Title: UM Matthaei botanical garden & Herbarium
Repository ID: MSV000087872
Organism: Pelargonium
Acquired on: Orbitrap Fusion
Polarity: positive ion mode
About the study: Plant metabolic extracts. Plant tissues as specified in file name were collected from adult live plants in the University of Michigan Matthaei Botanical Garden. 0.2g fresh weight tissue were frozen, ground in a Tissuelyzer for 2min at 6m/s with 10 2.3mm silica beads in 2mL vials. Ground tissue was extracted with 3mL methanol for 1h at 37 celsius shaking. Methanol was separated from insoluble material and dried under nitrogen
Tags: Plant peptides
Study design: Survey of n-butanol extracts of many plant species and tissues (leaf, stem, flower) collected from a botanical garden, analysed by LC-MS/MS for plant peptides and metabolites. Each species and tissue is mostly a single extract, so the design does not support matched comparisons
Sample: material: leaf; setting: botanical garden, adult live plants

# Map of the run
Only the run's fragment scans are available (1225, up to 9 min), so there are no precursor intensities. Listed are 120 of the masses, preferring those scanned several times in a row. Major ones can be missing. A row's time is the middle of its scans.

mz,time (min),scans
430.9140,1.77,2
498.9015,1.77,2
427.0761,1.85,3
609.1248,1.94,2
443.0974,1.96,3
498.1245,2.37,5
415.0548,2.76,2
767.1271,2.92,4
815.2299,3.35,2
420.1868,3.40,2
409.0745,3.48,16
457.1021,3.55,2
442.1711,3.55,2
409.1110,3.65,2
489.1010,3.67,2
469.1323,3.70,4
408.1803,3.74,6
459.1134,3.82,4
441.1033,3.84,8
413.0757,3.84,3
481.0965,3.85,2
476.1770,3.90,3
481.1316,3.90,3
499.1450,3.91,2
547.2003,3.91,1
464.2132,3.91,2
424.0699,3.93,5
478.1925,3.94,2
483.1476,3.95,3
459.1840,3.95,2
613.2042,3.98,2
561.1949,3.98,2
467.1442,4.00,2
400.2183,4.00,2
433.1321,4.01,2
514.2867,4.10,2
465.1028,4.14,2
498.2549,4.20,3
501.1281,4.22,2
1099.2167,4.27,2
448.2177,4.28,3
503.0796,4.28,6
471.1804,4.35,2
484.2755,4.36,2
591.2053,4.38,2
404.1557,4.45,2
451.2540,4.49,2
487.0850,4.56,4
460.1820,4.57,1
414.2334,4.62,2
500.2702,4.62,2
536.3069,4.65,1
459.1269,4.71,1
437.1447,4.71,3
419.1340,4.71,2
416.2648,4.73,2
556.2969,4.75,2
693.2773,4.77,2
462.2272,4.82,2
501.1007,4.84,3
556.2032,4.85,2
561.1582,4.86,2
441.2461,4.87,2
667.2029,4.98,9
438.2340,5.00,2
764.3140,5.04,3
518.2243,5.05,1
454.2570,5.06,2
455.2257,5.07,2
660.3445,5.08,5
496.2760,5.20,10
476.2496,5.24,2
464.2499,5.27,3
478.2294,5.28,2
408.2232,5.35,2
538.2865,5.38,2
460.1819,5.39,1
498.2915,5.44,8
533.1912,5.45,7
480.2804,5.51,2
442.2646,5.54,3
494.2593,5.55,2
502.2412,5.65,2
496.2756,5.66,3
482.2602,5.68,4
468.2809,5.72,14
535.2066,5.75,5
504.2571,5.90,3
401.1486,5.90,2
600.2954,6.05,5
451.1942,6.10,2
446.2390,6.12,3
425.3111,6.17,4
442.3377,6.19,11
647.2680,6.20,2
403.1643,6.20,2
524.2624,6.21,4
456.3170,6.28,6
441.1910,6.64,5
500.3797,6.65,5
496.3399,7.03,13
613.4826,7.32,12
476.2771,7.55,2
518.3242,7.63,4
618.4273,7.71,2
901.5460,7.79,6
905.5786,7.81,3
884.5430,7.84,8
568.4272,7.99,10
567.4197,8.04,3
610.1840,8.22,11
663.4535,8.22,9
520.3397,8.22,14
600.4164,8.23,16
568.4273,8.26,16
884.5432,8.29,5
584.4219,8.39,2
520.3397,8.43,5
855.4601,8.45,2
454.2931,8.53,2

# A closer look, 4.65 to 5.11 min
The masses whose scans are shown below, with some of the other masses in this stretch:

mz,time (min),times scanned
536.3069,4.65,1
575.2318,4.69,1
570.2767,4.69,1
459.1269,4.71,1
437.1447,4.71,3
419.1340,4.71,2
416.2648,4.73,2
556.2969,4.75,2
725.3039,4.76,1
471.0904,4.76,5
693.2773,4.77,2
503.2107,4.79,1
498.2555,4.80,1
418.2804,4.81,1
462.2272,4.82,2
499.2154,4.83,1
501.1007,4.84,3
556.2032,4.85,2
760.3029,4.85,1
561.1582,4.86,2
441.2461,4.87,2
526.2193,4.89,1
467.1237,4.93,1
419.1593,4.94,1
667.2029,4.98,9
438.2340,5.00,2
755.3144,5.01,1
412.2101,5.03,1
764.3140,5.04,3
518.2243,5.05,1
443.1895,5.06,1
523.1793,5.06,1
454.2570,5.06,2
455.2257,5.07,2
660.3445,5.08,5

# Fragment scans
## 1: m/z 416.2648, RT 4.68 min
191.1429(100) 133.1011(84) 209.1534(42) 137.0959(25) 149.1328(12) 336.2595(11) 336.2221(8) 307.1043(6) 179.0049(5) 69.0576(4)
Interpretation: C21H38NO7+; most likely C21H34O7 as [M+NH4]+. No structure assigned. Confidence 0.73.
Annotated peaks:
m/z 133.1011 C10H13+
m/z 137.0959 C9H13O+
m/z 149.1328 C11H17+
m/z 191.1429 C13H19O+
m/z 209.1534 C13H21O2+

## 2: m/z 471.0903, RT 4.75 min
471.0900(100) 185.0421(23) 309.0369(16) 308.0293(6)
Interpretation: [M+Na]+ of C21H20O11; probably Kaempferol-3-O-glucoside, O=c1c(OC2OC(CO)C(O)C(O)C2O)c(-c2ccc(O)cc2)oc2cc(O)cc(O)c12 or a near isomer. Confidence 0.81. Likely class: Flavonoids.
Annotated peaks:
m/z 185.0421 C6H10NaO5+
m/z 308.0293 C15H9NaO6+•
m/z 309.0369 C15H10NaO6+
m/z 471.0900 precursor

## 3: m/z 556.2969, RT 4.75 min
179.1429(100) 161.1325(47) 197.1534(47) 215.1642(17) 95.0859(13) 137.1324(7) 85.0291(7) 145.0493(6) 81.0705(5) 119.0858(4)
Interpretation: C24H46NO13+; most likely C24H42O13 as [M+NH4]+. No structure assigned. Confidence 0.97.
Annotated peaks:
m/z 81.0705 C6H9+
m/z 85.0291 C4H5O2+
m/z 95.0859 C7H11+
m/z 137.1324 C10H17+
m/z 145.0493 C6H9O4+
m/z 161.1325 C12H17+
m/z 179.1429 C12H19O+
m/z 197.1534 C12H21O2+
m/z 215.1642 C12H23O3+

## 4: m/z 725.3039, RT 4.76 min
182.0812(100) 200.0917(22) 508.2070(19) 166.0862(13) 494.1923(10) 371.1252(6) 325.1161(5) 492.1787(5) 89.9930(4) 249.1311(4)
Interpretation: Ranked ion formulas (unconfirmed): C39H46N2NaO10+, score 0.18.

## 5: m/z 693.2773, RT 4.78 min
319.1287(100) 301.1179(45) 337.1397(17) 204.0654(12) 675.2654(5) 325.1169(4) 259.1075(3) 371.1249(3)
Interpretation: C35H41N4O11+; most likely C35H40N4O11 as [M+H]+. No structure assigned. Confidence 0.74.
Possible structures for C35H40N4O11 [M+H]+ (probability):
COC(=O)C1C(=O)c2c([nH]c(Cc3[nH]c(C=O)c(C)c3CCO)c2C)C1c1[nH]c(C=C2NC(=O)C(C(O)CO)=C2CO)c(C)c1CCC(=O)O (in silico) (11%)
something else (89%)
Annotated peaks:
m/z 204.0654 C11H10NO3+
m/z 301.1179 C16H17N2O4+
m/z 319.1287 C16H19N2O5+
m/z 337.1397 C16H21N2O6+
m/z 675.2654 C35H39N4O10+ (H2O lost)

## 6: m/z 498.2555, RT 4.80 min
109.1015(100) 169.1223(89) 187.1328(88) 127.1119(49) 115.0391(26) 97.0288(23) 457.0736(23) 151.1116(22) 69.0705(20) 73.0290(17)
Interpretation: C21H40NO12+; most likely C21H36O12 as [M+NH4]+. No structure assigned. Confidence 0.84.
Annotated peaks:
m/z 69.0705 C5H9+
m/z 73.0290 C3H5O2+
m/z 97.0288 C5H5O2+
m/z 109.1015 C8H13+
m/z 115.0391 C5H7O3+
m/z 127.1119 C8H15O+
m/z 151.1116 C10H15O+
m/z 169.1223 C10H17O2+
m/z 187.1328 C10H19O3+

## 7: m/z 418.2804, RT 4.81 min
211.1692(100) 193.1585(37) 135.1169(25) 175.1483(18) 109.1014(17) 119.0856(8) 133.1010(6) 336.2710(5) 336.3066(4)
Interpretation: C21H40NO7+; most likely C21H36O7 as [M+NH4]+. No structure assigned. Confidence 0.86.
Annotated peaks:
m/z 109.1014 C8H13+
m/z 119.0856 C9H11+
m/z 133.1010 C10H13+
m/z 135.1169 C10H15+
m/z 175.1483 C13H19+
m/z 193.1585 C13H21O+
m/z 211.1692 C13H23O2+

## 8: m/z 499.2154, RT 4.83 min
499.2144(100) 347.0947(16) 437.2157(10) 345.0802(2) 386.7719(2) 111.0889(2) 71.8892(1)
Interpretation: Ranked ion formulas (unconfirmed): C22H36NaO11+, score 0.25.

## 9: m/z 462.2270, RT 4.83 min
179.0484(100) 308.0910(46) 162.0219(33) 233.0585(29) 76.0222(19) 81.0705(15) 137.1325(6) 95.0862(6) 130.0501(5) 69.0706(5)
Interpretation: [M+H]+ of C20H35N3O7S; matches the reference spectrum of CCCCCCCCCC(=O)NC(CCC(=O)NC(CS)C(=O)NCC(=O)O)C(=O)O.
Annotated peaks:
m/z 76.0222 C2H6NS+
m/z 81.0705 C6H9+
m/z 95.0862 C7H11+
m/z 130.0501 C5H8NO3+
m/z 137.1325 C10H17+
m/z 162.0219 C5H8NO3S+ (*C(CS)C(=O)NCC(=O)O)
m/z 179.0484 C5H11N2O3S+ (*NC(CS)C(=O)NCC(=O)O)
m/z 308.0910 C10H18N3O6S+ (*NC(CCC(=O)NC(CS)C(=O)NCC(=O)O)C(=O)O)

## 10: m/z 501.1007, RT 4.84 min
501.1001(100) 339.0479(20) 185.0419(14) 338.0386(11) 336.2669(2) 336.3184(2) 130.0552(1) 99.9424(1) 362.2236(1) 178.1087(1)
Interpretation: C22H22NaO12+; most likely C22H22O12 as [M+Na]+. No structure assigned. This scan alone may not settle the call. Confidence 0.76.
Annotated peaks:
m/z 185.0419 C6H10NaO5+
m/z 339.0479 C16H12NaO7+
m/z 501.1001 precursor

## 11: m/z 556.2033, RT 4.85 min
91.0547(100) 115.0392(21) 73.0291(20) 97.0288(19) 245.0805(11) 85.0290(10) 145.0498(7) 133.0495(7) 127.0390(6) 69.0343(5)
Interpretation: C25H34NO13+; most likely C25H30O13 as [M+NH4]+. No structure assigned. Confidence 0.99.
Possible structures for C25H30O13 [M+NH4]+ (probability):
O=C(OCc1ccccc1)c1cc(O)ccc1OC1OC(COC2OCC(O)C(O)C2O)C(O)C(O)C1O (in silico) (8%)
O=C(OCc1ccccc1)c1c(O)cccc1OC1OC(COC2OCC(O)C(O)C2O)C(O)C(O)C1O (in silico) (5%)
O=C(OCc1ccccc1)c1ccc(OC2OC(COC3OCC(O)C(O)C3O)C(O)C(O)C2O)cc1O (4%)
something else (83%)
Annotated peaks:
m/z 69.0343 C4H5O+
m/z 73.0291 C3H5O2+
m/z 85.0290 C4H5O2+
m/z 91.0547 C7H7+
m/z 97.0288 C5H5O2+
m/z 115.0392 C5H7O3+
m/z 127.0390 C6H7O3+
m/z 133.0495 C5H9O4+
m/z 145.0498 C6H9O4+
m/z 245.0805 C14H13O4+

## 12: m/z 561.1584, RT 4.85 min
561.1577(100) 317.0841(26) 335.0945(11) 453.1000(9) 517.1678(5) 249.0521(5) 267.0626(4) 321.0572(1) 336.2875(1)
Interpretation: Appears at about the same time as scan 11, and together they fit one molecule, C25H30O13, as [M+NH4]+ there and [M+Na]+ here. That would make the ion C25H30NaO13+.
Possible structures for C25H30O13 [M+Na]+ (probability):
O=C(OCc1ccccc1)c1c(O)cccc1OC1OC(COC2OCC(O)C(O)C2O)C(O)C(O)C1O (in silico) (15%)
O=C(OCc1ccccc1)c1c(O)cccc1OC1OC(COC2OCC(O)(CO)C2O)C(O)C(O)C1O (8%)
something else (77%)
Annotated peaks:
m/z 249.0521 C14H10NaO3+
m/z 267.0626 C14H12NaO4+
m/z 317.0841 C11H18NaO9+
m/z 335.0945 C11H20NaO10+
m/z 453.1000 C18H22NaO12+
m/z 517.1678 C24H30NaO11+ (CO2 lost)
m/z 561.1577 precursor

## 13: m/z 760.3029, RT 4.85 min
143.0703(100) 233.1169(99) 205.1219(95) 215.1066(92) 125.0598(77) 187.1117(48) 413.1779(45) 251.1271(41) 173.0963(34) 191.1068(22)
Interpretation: Tentative composition C34H50NO18+. Confidence 0.69.
Annotated peaks:
m/z 125.0598 C7H9O2+
m/z 143.0703 C7H11O3+
m/z 173.0963 C12H13O+
m/z 187.1117 C13H15O+
m/z 191.1068 C12H15O2+
m/z 205.1219 C13H17O2+
m/z 215.1066 C14H15O2+
m/z 233.1169 C14H17O3+
m/z 251.1271 C14H19O4+
m/z 413.1779 C30H23NO+•

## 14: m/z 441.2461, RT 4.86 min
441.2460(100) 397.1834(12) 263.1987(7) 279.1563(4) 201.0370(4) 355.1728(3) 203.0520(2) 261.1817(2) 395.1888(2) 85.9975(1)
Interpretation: Tentative composition C21H38NaO8+. Confidence 0.80.
Possible structures for C21H38O8 [M+Na]+ (probability):
C=CC(C)(O)CCC=C(C)CCC(OC1OC(CO)C(O)C(O)C1O)C(C)(C)O (20%)
C=CC(C)(O)CCC=C(C)CCC(O)C(C)(C)OC1OC(CO)C(O)C(O)C1O (9%)
C=CC(C)(O)CCC(C)=CCCC(O)C(C)(C)OC1OC(CO)C(O)C(O)C1O (8%)
something else (63%)
Annotated peaks:
m/z 201.0370 C6H10NaO6+
m/z 263.1987 C15H28NaO2+
m/z 279.1563 C14H24NaO4+
m/z 355.1728 C16H28NaO7+ (C5H10O lost)
m/z 397.1834 C18H30NaO8+ (C3H8 lost)
m/z 441.2460 precursor

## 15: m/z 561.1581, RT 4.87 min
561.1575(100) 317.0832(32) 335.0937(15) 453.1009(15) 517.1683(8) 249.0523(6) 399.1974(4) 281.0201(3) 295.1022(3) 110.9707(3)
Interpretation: Appears at about the same time as scan 11, and the two masses fit one molecule, C25H30O13, as [M+NH4]+ there and [M+Na]+ here. The ion is then C25H30NaO13+.

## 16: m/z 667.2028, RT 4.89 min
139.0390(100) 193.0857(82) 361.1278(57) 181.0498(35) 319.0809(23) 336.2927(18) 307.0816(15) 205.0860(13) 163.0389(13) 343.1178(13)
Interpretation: C34H35O14+; most likely C34H34O14 as [M+H]+. No structure assigned. Confidence 0.97.
Annotated peaks:
m/z 139.0390 C7H7O3+
m/z 163.0389 C9H7O3+
m/z 181.0498 C9H9O4+
m/z 193.0857 C11H13O3+
m/z 205.0860 C12H13O3+
m/z 307.0816 C15H15O7+
m/z 319.0809 C16H15O7+
m/z 343.1178 C19H19O6+
m/z 361.1278 C19H21O7+

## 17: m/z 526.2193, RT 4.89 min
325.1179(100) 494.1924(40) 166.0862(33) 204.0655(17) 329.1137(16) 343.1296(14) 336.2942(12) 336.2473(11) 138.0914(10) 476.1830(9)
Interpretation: C27H32N3O8+; most likely C27H31N3O8 as [M+H]+. No structure assigned. Confidence 0.85.
Annotated peaks:
m/z 138.0914 C8H12NO+
m/z 166.0862 C9H12NO2+
m/z 204.0655 C11H10NO3+
m/z 325.1179 C18H17N2O4+
m/z 329.1137 C17H17N2O5+
m/z 343.1296 C18H19N2O5+
m/z 476.1830 C26H26N3O6+
m/z 494.1924 C26H28N3O7+ (CH4O lost)

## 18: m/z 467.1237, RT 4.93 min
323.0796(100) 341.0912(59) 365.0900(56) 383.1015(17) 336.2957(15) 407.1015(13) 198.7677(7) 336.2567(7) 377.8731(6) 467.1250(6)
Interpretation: Ranked ion formulas (unconfirmed): C19H23N4O8S+, score 0.24.

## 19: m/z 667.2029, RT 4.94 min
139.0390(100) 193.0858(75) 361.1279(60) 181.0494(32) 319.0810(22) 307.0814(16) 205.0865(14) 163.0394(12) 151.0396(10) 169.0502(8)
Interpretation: C34H35O14+; most likely C34H34O14 as [M+H]+. No structure assigned. Confidence 0.98. Likely class: Flavonoids.
Annotated peaks:
m/z 139.0390 C7H7O3+
m/z 151.0396 C8H7O3+
m/z 163.0394 C9H7O3+
m/z 169.0502 C8H9O4+
m/z 181.0494 C9H9O4+
m/z 193.0858 C11H13O3+
m/z 205.0865 C12H13O3+
m/z 307.0814 C15H15O7+
m/z 319.0810 C16H15O7+
m/z 361.1279 C19H21O7+

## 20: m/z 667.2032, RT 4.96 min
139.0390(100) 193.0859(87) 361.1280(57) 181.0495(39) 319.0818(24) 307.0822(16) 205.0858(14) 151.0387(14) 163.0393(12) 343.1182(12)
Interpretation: C34H35O14+; most likely C34H34O14 as [M+H]+. No structure assigned. Confidence 0.98.
Annotated peaks:
m/z 139.0390 C7H7O3+
m/z 151.0387 C8H7O3+
m/z 163.0393 C9H7O3+
m/z 181.0495 C9H9O4+
m/z 193.0859 C11H13O3+
m/z 205.0858 C12H13O3+
m/z 307.0822 C15H15O7+
m/z 319.0818 C16H15O7+
m/z 343.1182 C19H19O6+
m/z 361.1280 C19H21O7+

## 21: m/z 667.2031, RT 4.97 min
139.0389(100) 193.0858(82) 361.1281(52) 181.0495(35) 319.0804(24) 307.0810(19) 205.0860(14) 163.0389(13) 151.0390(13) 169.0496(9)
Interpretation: C34H35O14+; most likely C34H34O14 as [M+H]+. No structure assigned. Confidence 0.98.
Annotated peaks:
m/z 139.0389 C7H7O3+
m/z 151.0390 C8H7O3+
m/z 163.0389 C9H7O3+
m/z 169.0496 C8H9O4+
m/z 181.0495 C9H9O4+
m/z 193.0858 C11H13O3+
m/z 205.0860 C12H13O3+
m/z 307.0810 C15H15O7+
m/z 319.0804 C16H15O7+
m/z 361.1281 C19H21O7+

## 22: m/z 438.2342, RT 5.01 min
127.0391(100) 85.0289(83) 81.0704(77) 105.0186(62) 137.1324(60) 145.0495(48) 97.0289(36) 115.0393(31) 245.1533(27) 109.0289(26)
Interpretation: C19H36NO10+; most likely C19H32O10 as [M+NH4]+. No structure assigned. Confidence 0.95.
Annotated peaks:
m/z 81.0704 C6H9+
m/z 85.0289 C4H5O2+
m/z 97.0289 C5H5O2+
m/z 105.0186 C3H5O4+
m/z 109.0289 C6H5O2+
m/z 115.0393 C5H7O3+
m/z 127.0391 C6H7O3+
m/z 137.1324 C10H17+
m/z 145.0495 C6H9O4+
m/z 245.1533 C16H21O2+

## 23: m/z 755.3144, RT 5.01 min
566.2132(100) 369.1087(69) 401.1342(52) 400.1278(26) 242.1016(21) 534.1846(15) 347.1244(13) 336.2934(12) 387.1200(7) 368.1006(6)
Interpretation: Tentative composition C36H51O17+. Another ion of the same compound would help confirm this.

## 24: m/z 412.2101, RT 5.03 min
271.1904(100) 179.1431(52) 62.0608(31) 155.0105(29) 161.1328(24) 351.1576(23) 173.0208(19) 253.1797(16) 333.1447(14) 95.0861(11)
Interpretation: Likely the lipid PE 12:0 (C17H34NO8P, [M+H]+). Confidence 0.76.
Annotated peaks:
m/z 62.0608 C2H8NO+
m/z 95.0861 C7H11+
m/z 155.0105 C3H8O5P+
m/z 161.1328 C12H17+
m/z 173.0208 C3H10O6P+
m/z 179.1431 C12H19O+
m/z 253.1797 C15H25O3+
m/z 271.1904 C15H27O4+
m/z 351.1576 C15H28O7P+ (C2H7NO lost)

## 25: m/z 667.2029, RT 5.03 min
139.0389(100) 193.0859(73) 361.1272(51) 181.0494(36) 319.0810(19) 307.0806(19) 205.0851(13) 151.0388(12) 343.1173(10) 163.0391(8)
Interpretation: C34H35O14+; most likely C34H34O14 as [M+H]+. No structure assigned. Confidence 0.98.
Annotated peaks:
m/z 139.0389 C7H7O3+
m/z 151.0388 C8H7O3+
m/z 163.0391 C9H7O3+
m/z 181.0494 C9H9O4+
m/z 193.0859 C11H13O3+
m/z 307.0806 C15H15O7+
m/z 319.0810 C16H15O7+
m/z 343.1173 C19H19O6+
m/z 361.1272 C19H21O7+

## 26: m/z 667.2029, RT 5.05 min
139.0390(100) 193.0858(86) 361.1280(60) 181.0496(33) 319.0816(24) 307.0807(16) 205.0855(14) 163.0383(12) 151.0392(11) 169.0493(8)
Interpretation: C34H35O14+; most likely C34H34O14 as [M+H]+. No structure assigned. Confidence 0.98.
Annotated peaks:
m/z 139.0390 C7H7O3+
m/z 151.0392 C8H7O3+
m/z 169.0493 C8H9O4+
m/z 181.0496 C9H9O4+
m/z 193.0858 C11H13O3+
m/z 205.0855 C12H13O3+
m/z 307.0807 C15H15O7+
m/z 319.0816 C16H15O7+
m/z 361.1280 C19H21O7+

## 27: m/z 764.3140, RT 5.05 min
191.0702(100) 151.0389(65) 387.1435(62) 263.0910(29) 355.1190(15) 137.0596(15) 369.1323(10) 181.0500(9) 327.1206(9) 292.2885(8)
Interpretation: [M+NH4]+ of C37H46O16; a weak lead is COc1cc(C2OC(c3cc(OC)c(OC(CO)C(O)c4ccc(OC5OC(CO)C(O)C(O)C5O)c(OC)c4)c(OC)c3)C3COCC23)ccc1O or something close to it. Confidence 0.52.
Annotated peaks:
m/z 137.0596 C8H9O2+
m/z 151.0389 C8H7O3+
m/z 181.0500 C9H9O4+
m/z 191.0702 C11H11O3+
m/z 263.0910 C14H15O5+
m/z 355.1190 C20H19O6+
m/z 369.1323 C21H21O6+
m/z 387.1435 C21H23O7+

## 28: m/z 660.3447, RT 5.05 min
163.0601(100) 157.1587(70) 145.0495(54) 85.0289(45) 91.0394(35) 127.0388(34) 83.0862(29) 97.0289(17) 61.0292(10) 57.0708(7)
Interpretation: C28H54NO16+; most likely C28H50O16 as [M+NH4]+. No structure assigned. Confidence 0.98.
Annotated peaks:
m/z 57.0708 C4H9+
m/z 61.0292 C2H5O2+
m/z 83.0862 C6H11+
m/z 85.0289 C4H5O2+
m/z 91.0394 C3H7O3+
m/z 97.0289 C5H5O2+
m/z 127.0388 C6H7O3+
m/z 145.0495 C6H9O4+
m/z 157.1587 C10H21O+
m/z 163.0601 C6H11O5+

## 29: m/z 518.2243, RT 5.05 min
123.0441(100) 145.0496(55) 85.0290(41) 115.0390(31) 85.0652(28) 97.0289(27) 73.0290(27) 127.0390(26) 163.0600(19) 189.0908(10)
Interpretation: C23H36NO12+; most likely C23H32O12 as [M+NH4]+. No structure assigned. Confidence 0.98.
Annotated peaks:
m/z 73.0290 C3H5O2+
m/z 85.0290 C4H5O2+
m/z 85.0652 C5H9O+
m/z 97.0289 C5H5O2+
m/z 115.0390 C5H7O3+
m/z 123.0441 C7H7O2+
m/z 127.0390 C6H7O3+
m/z 145.0496 C6H9O4+
m/z 163.0600 C6H11O5+
m/z 189.0908 C12H13O2+

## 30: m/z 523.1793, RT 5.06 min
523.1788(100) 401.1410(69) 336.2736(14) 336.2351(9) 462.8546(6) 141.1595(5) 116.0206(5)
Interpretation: Elutes with scan 29, and together they fit one molecule, C23H32O12, as [M+NH4]+ there and [M+Na]+ here. So this ion is probably C23H32NaO12+.
Annotated peaks:
m/z 401.1410 C16H26NaO10+
m/z 523.1788 precursor

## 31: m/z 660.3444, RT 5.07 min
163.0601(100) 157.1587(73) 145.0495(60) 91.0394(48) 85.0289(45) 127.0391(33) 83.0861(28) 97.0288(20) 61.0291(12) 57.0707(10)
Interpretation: C28H54NO16+; most likely C28H50O16 as [M+NH4]+. No structure assigned. Confidence 0.98.
Annotated peaks:
m/z 57.0707 C4H9+
m/z 61.0291 C2H5O2+
m/z 83.0861 C6H11+
m/z 85.0289 C4H5O2+
m/z 91.0394 C3H7O3+
m/z 97.0288 C5H5O2+
m/z 127.0391 C6H7O3+
m/z 145.0495 C6H9O4+
m/z 157.1587 C10H21O+
m/z 163.0601 C6H11O5+

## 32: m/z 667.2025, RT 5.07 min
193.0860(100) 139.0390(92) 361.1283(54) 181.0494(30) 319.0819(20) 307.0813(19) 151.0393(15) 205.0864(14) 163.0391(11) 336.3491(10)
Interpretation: C34H35O14+; most likely C34H34O14 as [M+H]+. No structure assigned. Confidence 0.98. Likely class: Flavonoids.
Annotated peaks:
m/z 139.0390 C7H7O3+
m/z 151.0393 C8H7O3+
m/z 163.0391 C9H7O3+
m/z 181.0494 C9H9O4+
m/z 193.0860 C11H13O3+
m/z 205.0864 C12H13O3+
m/z 307.0813 C15H15O7+
m/z 319.0819 C16H15O7+
m/z 361.1283 C19H21O7+

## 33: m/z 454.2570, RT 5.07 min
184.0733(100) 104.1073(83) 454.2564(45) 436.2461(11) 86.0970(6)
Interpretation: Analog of LPC 10:0; mass difference +42.0106, +C2H2O. Likely C20H40NO8P, observed as [M+H]+. The scaffold is a hypothesis.
Annotated peaks:
m/z 86.0970 C5H12N+
m/z 104.1073 C5H14NO+
m/z 184.0733 C5H15NO4P+
m/z 436.2461 C20H39NO7P+ (H2O lost)
m/z 454.2564 precursor

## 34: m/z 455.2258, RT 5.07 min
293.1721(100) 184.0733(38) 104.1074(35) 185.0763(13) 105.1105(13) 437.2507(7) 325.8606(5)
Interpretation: Precursor loses C6H10O5 to 293.1721. Low-mass fragments fit 104.1074 C5H14NO+.

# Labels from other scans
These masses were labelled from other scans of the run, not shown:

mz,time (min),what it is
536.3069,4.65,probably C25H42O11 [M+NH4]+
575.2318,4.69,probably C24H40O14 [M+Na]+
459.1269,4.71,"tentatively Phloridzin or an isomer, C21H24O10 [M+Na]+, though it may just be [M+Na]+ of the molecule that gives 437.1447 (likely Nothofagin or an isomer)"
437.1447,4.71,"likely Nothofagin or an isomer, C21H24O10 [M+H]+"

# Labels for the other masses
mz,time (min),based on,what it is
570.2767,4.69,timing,probably [M+NH4]+ of the molecule that gives 575.2318 (C24H40O14)
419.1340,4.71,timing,probably [M+H-H2O]+ of the molecule that gives 437.1447 (likely Nothofagin or an isomer)
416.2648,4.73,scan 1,probably C21H34O7 [M+NH4]+
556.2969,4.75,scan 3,probably C24H42O13 [M+NH4]+
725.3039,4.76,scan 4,unknown
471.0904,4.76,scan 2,"likely Kaempferol-3-O-glucoside or an isomer, C21H20O11 [M+Na]+"
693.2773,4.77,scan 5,probably C35H40N4O11 [M+H]+
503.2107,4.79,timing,probably [M+Na]+ of the molecule that gives 498.2555 (C21H36O12)
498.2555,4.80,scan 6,probably C21H36O12 [M+NH4]+
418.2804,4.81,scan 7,probably C21H36O7 [M+NH4]+
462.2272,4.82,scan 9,"putatively CCCCCCCCCC(=O)NC(CCC(=O)NC(CS)C(=O)NCC(=O)O)C(=O)O, C20H35N3O7S [M+H]+"
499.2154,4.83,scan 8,unknown
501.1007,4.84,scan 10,probably C22H22O12 [M+Na]+
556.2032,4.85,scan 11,probably C25H30O13 [M+NH4]+
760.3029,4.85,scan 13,tentatively C34H50NO18+
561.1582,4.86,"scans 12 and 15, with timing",probably [M+Na]+ of the molecule that gives 556.2032 (C25H30O13)
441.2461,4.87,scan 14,tentatively C21H38NaO8+
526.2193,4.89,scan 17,probably C27H31N3O8 [M+H]+
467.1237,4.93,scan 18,unknown
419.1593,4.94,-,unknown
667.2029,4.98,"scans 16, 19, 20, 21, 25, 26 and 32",probably C34H34O14 [M+H]+
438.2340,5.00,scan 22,probably C19H32O10 [M+NH4]+
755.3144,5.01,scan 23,tentatively C36H51O17+
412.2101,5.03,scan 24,"likely PE 12:0, C17H34NO8P [M+H]+"
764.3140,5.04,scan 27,"tentatively COc1cc(C2OC(c3cc(OC)c(OC(CO)C(O)c4ccc(OC5OC(CO)C(O)C(O)C5O)c(OC)c4)c(OC)c3)C3COCC23)ccc1O or an isomer, C37H46O16 [M+NH4]+"
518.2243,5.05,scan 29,probably C23H32O12 [M+NH4]+
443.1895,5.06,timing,probably [M+Na]+ of the molecule that gives 438.2340 (C19H32O10)
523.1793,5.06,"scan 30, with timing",probably [M+Na]+ of the molecule that gives 518.2243 (C23H32O12)
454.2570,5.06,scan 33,probably C20H40NO8P [M+H]+
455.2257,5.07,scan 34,unknown
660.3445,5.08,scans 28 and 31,probably C28H50O16 [M+NH4]+

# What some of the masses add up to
- At 4.69 min, 2 masses probably come from one molecule, C24H40O14: 575.2318 [M+Na]+ and 570.2767 [M+NH4]+.
- At 4.71 min, 2 masses probably come from one molecule, likely Nothofagin or an isomer (C21H24O10): 437.1447 [M+H]+ and 419.1340 [M+H-H2O]+.
- At 4.80 min, 2 masses probably come from one molecule, C21H36O12: 498.2555 [M+NH4]+ and 503.2107 [M+Na]+.
- At 4.85 min, 2 masses probably come from one molecule, C25H30O13: 556.2032 [M+NH4]+ and 561.1582 [M+Na]+.
- At 5.00 min, 2 masses probably come from one molecule, C19H32O10: 438.2340 [M+NH4]+ and 443.1895 [M+Na]+.
- At 5.05 min, 2 masses probably come from one molecule, C23H32O12: 518.2243 [M+NH4]+ and 523.1793 [M+Na]+.